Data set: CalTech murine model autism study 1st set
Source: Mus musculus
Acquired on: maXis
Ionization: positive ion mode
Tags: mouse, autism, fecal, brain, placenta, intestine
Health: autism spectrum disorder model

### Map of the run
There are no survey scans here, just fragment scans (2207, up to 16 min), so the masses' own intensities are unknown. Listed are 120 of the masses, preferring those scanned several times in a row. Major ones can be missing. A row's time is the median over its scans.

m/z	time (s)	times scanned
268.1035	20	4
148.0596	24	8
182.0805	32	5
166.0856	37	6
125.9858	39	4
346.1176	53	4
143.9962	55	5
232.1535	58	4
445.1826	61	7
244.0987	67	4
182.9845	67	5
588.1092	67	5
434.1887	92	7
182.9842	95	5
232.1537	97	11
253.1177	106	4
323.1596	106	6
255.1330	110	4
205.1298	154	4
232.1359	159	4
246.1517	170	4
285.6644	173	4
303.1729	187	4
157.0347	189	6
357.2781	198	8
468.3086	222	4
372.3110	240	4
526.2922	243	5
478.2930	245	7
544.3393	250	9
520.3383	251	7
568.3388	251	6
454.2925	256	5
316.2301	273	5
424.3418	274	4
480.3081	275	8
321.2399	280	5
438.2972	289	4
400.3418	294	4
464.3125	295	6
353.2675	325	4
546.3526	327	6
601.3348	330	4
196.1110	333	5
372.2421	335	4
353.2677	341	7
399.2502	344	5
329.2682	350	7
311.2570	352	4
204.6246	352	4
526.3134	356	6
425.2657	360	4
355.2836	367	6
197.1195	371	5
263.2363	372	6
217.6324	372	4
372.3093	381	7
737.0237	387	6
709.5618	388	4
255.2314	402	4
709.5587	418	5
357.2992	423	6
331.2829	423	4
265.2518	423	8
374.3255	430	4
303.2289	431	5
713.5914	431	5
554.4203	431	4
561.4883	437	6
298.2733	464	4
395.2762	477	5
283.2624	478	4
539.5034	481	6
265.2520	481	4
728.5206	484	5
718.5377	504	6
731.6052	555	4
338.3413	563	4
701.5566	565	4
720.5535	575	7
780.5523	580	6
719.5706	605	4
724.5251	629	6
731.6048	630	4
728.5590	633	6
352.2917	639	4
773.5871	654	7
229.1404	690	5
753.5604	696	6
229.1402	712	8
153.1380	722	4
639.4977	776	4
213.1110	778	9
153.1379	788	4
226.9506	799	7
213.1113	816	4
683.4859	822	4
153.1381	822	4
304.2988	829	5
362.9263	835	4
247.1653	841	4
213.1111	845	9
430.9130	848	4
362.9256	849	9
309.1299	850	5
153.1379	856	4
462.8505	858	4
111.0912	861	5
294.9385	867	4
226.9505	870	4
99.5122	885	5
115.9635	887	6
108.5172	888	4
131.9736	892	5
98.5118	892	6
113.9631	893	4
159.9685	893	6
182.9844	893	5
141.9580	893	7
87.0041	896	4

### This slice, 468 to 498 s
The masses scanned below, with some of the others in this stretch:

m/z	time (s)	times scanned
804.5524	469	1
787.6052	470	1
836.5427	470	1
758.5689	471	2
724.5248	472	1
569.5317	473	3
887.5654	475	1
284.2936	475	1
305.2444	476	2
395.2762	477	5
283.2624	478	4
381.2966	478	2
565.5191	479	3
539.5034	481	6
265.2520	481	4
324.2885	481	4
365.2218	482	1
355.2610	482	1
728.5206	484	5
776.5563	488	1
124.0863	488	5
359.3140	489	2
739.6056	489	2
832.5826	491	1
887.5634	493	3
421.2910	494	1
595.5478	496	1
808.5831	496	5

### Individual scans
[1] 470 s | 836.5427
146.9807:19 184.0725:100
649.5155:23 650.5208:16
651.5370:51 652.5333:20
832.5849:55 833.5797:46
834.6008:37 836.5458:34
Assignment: C46H79NO10P+; most likely C46H78NO10P as [M+H]+. No structure assigned.

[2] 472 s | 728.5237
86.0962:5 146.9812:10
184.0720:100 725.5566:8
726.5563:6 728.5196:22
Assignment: C40H75NO8P+; most likely C40H74NO8P as [M+H]+. No structure assigned. Class: Glycerophospholipids.
Annotated peaks: 86.0962 = C5H12N+ | 184.0720 = C5H15NO4P+ | 728.5196 = C40H75NO8P+ (precursor)

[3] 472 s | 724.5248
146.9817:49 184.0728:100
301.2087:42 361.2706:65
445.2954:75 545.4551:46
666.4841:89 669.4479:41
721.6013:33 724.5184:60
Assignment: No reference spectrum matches. No confident formula.

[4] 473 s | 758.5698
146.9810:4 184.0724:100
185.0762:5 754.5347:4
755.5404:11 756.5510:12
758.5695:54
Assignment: A weak lead: PC 34:2, C42H80NO8P, [M+H]+.
Annotated peaks: 184.0724 = C5H15NO4P+ | 758.5695 = C42H81NO8P+ (precursor)

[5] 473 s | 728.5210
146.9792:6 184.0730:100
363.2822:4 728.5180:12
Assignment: [M+H]+ of PC 32:3, C40H74NO8P.
Annotated peaks: 184.0730 = C5H15NO4P+ | 728.5180 = C40H75NO8P+ (precursor)

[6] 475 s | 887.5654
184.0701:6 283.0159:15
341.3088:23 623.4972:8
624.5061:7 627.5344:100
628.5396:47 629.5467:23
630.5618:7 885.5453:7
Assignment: C47H84O13P+; most likely C47H83O13P as [M+H]+. No structure assigned. Class: Glycerophospholipids.
Annotated peaks: 283.0159 = C15H8O4P+ | 627.5344 = C41H71O4+ | 629.5467 = C41H73O4+

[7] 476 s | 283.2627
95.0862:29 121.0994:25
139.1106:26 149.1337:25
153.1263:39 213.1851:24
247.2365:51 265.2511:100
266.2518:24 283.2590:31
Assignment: Ion formula C18H35O2+; adduct and structure open.
Annotated peaks: 95.0862 = C7H11+ | 139.1106 = C9H15O+ | 153.1263 = C10H17O+ | 213.1851 = C13H25O2+ loss of C5H10 | 265.2511 = C18H33O+ loss of H2O | 283.2590 = C18H35O2+ (precursor)

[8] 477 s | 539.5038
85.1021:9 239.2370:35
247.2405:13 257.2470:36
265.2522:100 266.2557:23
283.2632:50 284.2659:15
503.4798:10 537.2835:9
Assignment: Ion formula C34H67O4+; adduct and structure open. Class: Fatty Acyls.
Annotated peaks: 239.2370 = C16H31O+ | 247.2405 = C18H31+ | 257.2470 = C16H33O2+ | 265.2522 = C18H33O+ | 283.2632 = C18H35O2+ | 503.4798 = C34H63O2+ loss of 2 H2O

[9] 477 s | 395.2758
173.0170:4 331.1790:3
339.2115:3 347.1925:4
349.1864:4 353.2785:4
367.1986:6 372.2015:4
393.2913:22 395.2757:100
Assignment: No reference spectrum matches. No confident formula. Precursor loses C4H8 to 339.2115.

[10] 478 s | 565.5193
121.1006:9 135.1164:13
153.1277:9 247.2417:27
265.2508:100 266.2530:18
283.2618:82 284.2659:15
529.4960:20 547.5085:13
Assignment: Ion formula C36H69O4+; adduct and structure open. Class: Fatty Acyls.
Annotated peaks: 121.1006 = C9H13+ | 135.1164 = C10H15+ | 153.1277 = C10H17O+ | 247.2417 = C18H31+ | 265.2508 = C18H33O+ | 283.2618 = C18H35O2+ | 529.4960 = C36H65O2+ loss of 2 H2O | 547.5085 = C36H67O3+ loss of H2O

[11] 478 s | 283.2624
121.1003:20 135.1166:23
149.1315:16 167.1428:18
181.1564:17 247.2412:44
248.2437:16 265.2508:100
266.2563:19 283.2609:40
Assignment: Ion formula C18H35O2+; adduct and structure open.
Annotated peaks: 121.1003 = C9H13+ | 135.1166 = C10H15+ | 149.1315 = C11H17+ | 167.1428 = C11H19O+ | 247.2412 = C18H31+ loss of 2 H2O | 265.2508 = C18H33O+ loss of H2O | 283.2609 = C18H35O2+ (precursor)

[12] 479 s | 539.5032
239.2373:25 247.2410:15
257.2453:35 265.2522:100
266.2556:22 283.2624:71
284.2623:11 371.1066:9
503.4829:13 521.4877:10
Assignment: Ion formula C34H67O4+; adduct and structure open. Class: Fatty Acyls.
Annotated peaks: 239.2373 = C16H31O+ | 247.2410 = C18H31+ | 257.2453 = C16H33O2+ | 265.2522 = C18H33O+ | 283.2624 = C18H35O2+ | 503.4829 = C34H63O2+ loss of 2 H2O | 521.4877 = C34H65O3+ loss of H2O

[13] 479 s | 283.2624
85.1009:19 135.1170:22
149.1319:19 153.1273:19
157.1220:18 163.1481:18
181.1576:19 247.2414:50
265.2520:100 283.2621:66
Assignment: Ion formula C18H35O2+; adduct and structure open.
Annotated peaks: 85.1009 = C6H13+ | 135.1170 = C10H15+ | 149.1319 = C11H17+ | 153.1273 = C10H17O+ | 157.1220 = C9H17O2+ | 181.1576 = C12H21O+ | 247.2414 = C18H31+ loss of 2 H2O | 265.2520 = C18H33O+ loss of H2O | 283.2621 = C18H35O2+ (precursor)

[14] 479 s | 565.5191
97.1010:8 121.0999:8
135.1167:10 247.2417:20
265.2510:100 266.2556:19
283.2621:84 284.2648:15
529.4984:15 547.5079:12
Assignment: Ion formula C36H69O4+; adduct and structure open. Class: Fatty Acyls.
Annotated peaks: 97.1010 = C7H13+ | 121.0999 = C9H13+ | 135.1167 = C10H15+ | 247.2417 = C18H31+ | 265.2510 = C18H33O+ | 283.2621 = C18H35O2+ | 529.4984 = C36H65O2+ loss of 2 H2O | 547.5079 = C36H67O3+ loss of H2O

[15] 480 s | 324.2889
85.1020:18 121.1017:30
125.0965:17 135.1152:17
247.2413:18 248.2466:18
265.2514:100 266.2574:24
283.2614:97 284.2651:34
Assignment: Ion formula probably C20H38NO2+.
Annotated peaks: 85.1020 = C6H13+ | 121.1017 = C9H13+ | 125.0965 = C8H13O+ | 135.1152 = C10H15+ | 247.2413 = C18H31+ loss of C2H7NO2 | 265.2514 = C18H33O+ loss of C2H5NO | 283.2614 = C18H35O2+ loss of C2H3N

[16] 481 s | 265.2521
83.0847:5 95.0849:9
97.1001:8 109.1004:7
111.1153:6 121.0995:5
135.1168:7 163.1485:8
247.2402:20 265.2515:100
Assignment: Ion formula C18H33O+; adduct and structure open.
Annotated peaks: 83.0847 = C6H11+ | 95.0849 = C7H11+ | 97.1001 = C7H13+ | 109.1004 = C8H13+ | 111.1153 = C8H15+ | 135.1168 = C10H15+ | 163.1485 = C12H19+ | 247.2402 = C18H31+ loss of H2O | 265.2515 = C18H33O+ (precursor)

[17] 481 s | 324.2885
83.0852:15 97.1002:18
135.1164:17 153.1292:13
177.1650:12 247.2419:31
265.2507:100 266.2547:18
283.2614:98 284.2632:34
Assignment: Ion formula probably C20H38NO2+.
Annotated peaks: 83.0852 = C6H11+ | 97.1002 = C7H13+ | 135.1164 = C10H15+ | 247.2419 = C18H31+ loss of C2H7NO2 | 265.2507 = C18H33O+ loss of C2H5NO | 283.2614 = C18H35O2+ loss of C2H3N

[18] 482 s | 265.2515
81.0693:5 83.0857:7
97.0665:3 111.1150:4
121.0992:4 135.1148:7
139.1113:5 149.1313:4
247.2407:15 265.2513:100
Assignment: Ion formula C18H33O+; adduct and structure open. This scan alone may not settle the call.

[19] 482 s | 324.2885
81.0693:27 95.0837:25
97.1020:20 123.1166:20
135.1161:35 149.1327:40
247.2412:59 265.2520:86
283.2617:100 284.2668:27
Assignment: Ion formula probably C20H38NO2+.
Annotated peaks: 81.0693 = C6H9+ | 123.1166 = C9H15+ | 135.1161 = C10H15+ | 149.1327 = C11H17+ | 247.2412 = C18H31+ loss of C2H7NO2 | 265.2520 = C18H33O+ loss of C2H5NO | 283.2617 = C18H35O2+ loss of C2H3N

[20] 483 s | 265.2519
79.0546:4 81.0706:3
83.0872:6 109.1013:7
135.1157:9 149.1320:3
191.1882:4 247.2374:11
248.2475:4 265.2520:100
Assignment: Ion formula C18H33O+; adduct and structure open.
Annotated peaks: 79.0546 = C6H7+ | 81.0706 = C6H9+ | 109.1013 = C8H13+ | 135.1157 = C10H15+ | 149.1320 = C11H17+ | 265.2520 = C18H33O+ (precursor)

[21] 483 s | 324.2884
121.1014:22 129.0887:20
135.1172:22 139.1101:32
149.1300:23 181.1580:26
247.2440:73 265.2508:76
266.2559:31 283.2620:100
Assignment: Ion formula probably C20H38NO2+.
Annotated peaks: 121.1014 = C9H13+ | 135.1172 = C10H15+ | 139.1101 = C9H15O+ | 181.1580 = C12H21O+ | 265.2508 = C18H33O+ loss of C2H5NO | 283.2620 = C18H35O2+ loss of C2H3N

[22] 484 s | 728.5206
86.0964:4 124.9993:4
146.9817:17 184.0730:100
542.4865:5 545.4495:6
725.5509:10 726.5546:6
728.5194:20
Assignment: C40H75NO8P+; most likely C40H74NO8P as [M+H]+. No structure assigned. Class: Glycerophospholipids.
Annotated peaks: 86.0964 = C5H12N+ | 124.9993 = C2H6O4P+ | 184.0730 = C5H15NO4P+ | 728.5194 = C40H75NO8P+ (precursor)

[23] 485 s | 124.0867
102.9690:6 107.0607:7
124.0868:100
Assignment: C6H10N3+; most likely C6H9N3 as [M+H]+. No structure assigned. This scan alone may not settle the call.
Annotated peaks: 107.0607 = C6H7N2+ loss of NH3 | 124.0868 = C6H10N3+ (precursor)
Candidates for C6H9N3 [M+H]+, with the chance of each: benzene-1,3,5-triamine, Nc1cc(N)cc(N)c1, p=20% | benzene-1,2,4-triamine, Nc1ccc(N)c(N)c1, p=14% | benzene-1,2,3-triamine, Nc1cccc(N)c1N, p=3% | something else, p=63%

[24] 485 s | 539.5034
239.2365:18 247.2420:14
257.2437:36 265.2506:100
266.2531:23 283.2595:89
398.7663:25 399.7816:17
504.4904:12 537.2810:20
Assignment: Ion formula C34H67O4+; adduct and structure open. This scan alone may not settle the call. Some main peaks are unassigned, so the spectrum may be mixed.

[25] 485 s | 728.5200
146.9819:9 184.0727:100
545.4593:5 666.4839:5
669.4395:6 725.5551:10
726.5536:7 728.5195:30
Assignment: C40H75NO8P+; most likely C40H74NO8P as [M+H]+. No structure assigned. Class: Glycerophospholipids.
Annotated peaks: 184.0727 = C5H15NO4P+ | 666.4839 = C38H69NO6P+ loss of C2H6O2 | 728.5195 = C40H75NO8P+ (precursor)

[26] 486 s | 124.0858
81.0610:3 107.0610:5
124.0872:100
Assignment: C6H10N3+; most likely C6H9N3 as [M+H]+. No structure assigned. This scan alone may not settle the call.
Annotated peaks: 107.0610 = C6H7N2+ loss of NH3 | 124.0872 = C6H10N3+ (precursor)
Candidates for C6H9N3 [M+H]+, with the chance of each: 2-amino-4,6-dimethylpyrimidine, Cc1cc(C)nc(N)n1, p=26% | benzene-1,3,5-triamine, Nc1cc(N)cc(N)c1, p=7% | 2,4-dimethylidene-1H-pyrimidin-6-amine, C=C1C=C(N)NC(=C)N1, p=3% | something else, p=64%

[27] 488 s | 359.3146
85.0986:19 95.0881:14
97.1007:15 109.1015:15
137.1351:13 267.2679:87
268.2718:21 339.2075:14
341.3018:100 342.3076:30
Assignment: C21H43O4+; most likely C21H42O4 as [M+H]+. No structure assigned. Class: Glycerolipids.
Annotated peaks: 97.1007 = C7H13+ | 109.1015 = C8H13+ | 267.2679 = C18H35O+ loss of C3H8O3 | 341.3018 = C21H41O3+ loss of H2O

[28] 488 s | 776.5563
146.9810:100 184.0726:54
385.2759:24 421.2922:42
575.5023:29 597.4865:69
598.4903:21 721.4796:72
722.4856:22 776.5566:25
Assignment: Ion formula probably C45H79NO7P+.

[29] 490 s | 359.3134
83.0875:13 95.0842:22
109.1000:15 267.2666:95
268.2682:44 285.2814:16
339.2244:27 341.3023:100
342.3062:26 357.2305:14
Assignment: Ion formula C21H43O4+; adduct and structure open. This scan alone may not settle the call.
Annotated peaks: 95.0842 = C7H11+ | 109.1000 = C8H13+ | 267.2666 = C18H35O+ loss of C3H8O3 | 341.3023 = C21H41O3+ loss of H2O

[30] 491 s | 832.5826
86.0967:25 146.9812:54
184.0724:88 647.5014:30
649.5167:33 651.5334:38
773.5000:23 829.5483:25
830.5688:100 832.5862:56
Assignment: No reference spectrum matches. No confident formula. Small ions: 86.0967 C5H12N+.

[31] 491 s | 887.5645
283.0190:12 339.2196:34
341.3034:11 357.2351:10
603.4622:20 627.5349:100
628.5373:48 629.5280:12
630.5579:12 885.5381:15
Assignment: Likely the lipid PI 38:4 (C47H83O13P, [M+H]+).
Annotated peaks: 283.0190 = C8H12O9P+ | 341.3034 = C21H41O3+ | 603.4622 = C37H63O6+ | 627.5349 = C41H71O4+ | 630.5579 = C41H74O4+•

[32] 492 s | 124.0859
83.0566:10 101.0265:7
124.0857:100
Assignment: Ion formula probably C6H10N3+. This scan alone may not settle the call.

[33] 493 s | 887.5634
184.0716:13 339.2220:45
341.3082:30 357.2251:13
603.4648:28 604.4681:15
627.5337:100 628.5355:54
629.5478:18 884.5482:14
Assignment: C47H84O13P+; most likely C47H83O13P as [M+H]+. No structure assigned. Class: Glycerophospholipids.
Annotated peaks: 357.2251 = C19H33O6+ | 604.4681 = C37H64O6+• | 627.5337 = C41H71O4+ | 629.5478 = C41H73O4+

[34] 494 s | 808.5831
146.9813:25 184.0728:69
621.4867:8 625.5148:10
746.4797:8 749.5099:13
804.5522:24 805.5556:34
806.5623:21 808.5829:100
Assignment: Ion formula probably C44H84NNaO8P+. Class: Glycerophospholipids.
Annotated peaks: 146.9813 = C2H5NaO4P+ | 749.5099 = C41H75NaO8P+ loss of C3H9N | 808.5829 = C44H84NNaO8P+ (precursor)

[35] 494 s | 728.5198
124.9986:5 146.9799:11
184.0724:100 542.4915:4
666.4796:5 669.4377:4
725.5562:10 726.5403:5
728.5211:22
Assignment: Ion formula probably C38H76NNaO8P+. Class: Glycerophospholipids.

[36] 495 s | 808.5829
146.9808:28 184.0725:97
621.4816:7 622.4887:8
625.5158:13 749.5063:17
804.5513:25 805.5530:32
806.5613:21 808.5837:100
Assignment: Ion formula probably C44H84NNaO8P+. Class: Glycerophospholipids.
Annotated peaks: 146.9808 = C2H5NaO4P+ | 622.4887 = C35H70NNaO4P+ | 749.5063 = C41H75NaO8P+ loss of C3H9N | 808.5837 = C44H84NNaO8P+ (precursor)

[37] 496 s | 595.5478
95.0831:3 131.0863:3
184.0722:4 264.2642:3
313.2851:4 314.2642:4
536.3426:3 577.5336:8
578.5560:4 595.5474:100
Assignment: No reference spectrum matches. No confident formula. Precursor loses H2O to 577.5336.

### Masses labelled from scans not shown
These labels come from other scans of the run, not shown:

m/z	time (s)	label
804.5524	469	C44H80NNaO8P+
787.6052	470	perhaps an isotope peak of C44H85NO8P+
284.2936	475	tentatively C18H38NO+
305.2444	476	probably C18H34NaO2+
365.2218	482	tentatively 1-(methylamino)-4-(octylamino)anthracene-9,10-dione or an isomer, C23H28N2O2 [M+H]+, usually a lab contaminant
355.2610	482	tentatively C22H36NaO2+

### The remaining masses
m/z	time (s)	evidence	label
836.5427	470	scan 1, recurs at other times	probably C46H78NO10P [M+H]+ (perhaps background, or a peak's tail)
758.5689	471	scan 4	tentatively PC 34:2, C42H80NO8P [M+H]+
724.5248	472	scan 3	unlabelled
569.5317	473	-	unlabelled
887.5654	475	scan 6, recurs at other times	probably C47H83O13P [M+H]+ (perhaps background, or a peak's tail)
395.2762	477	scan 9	unlabelled
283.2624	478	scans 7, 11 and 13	C18H35O2+
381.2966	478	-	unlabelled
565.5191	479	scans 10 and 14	C36H69O4+
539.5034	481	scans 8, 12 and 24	C34H67O4+
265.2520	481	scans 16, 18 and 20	C18H33O+
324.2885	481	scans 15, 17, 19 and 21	tentatively C20H38NO2+
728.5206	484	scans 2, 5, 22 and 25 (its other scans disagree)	PC 32:3, C40H74NO8P [M+H]+
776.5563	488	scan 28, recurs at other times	tentatively C45H79NO7P+ (perhaps background, or a peak's tail)
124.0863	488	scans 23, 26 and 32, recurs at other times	probably C6H9N3 [M+H]+ (perhaps background, or a peak's tail)
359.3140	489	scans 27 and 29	probably C21H42O4 [M+H]+
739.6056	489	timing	probably [2M+Na]+ of the molecule that gives 359.3140 (C21H42O4)
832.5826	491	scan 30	unlabelled
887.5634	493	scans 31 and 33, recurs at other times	likely PI 38:4, C47H83O13P [M+H]+ (perhaps background, or a peak's tail)
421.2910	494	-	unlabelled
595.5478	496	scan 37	unlabelled
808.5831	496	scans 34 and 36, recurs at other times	tentatively C44H84NNaO8P+ (perhaps background, or a peak's tail)

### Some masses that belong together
- At 489 s, 2 masses probably come from one molecule, C21H42O4: 359.3140 [M+H]+ and 739.6056 [2M+Na]+.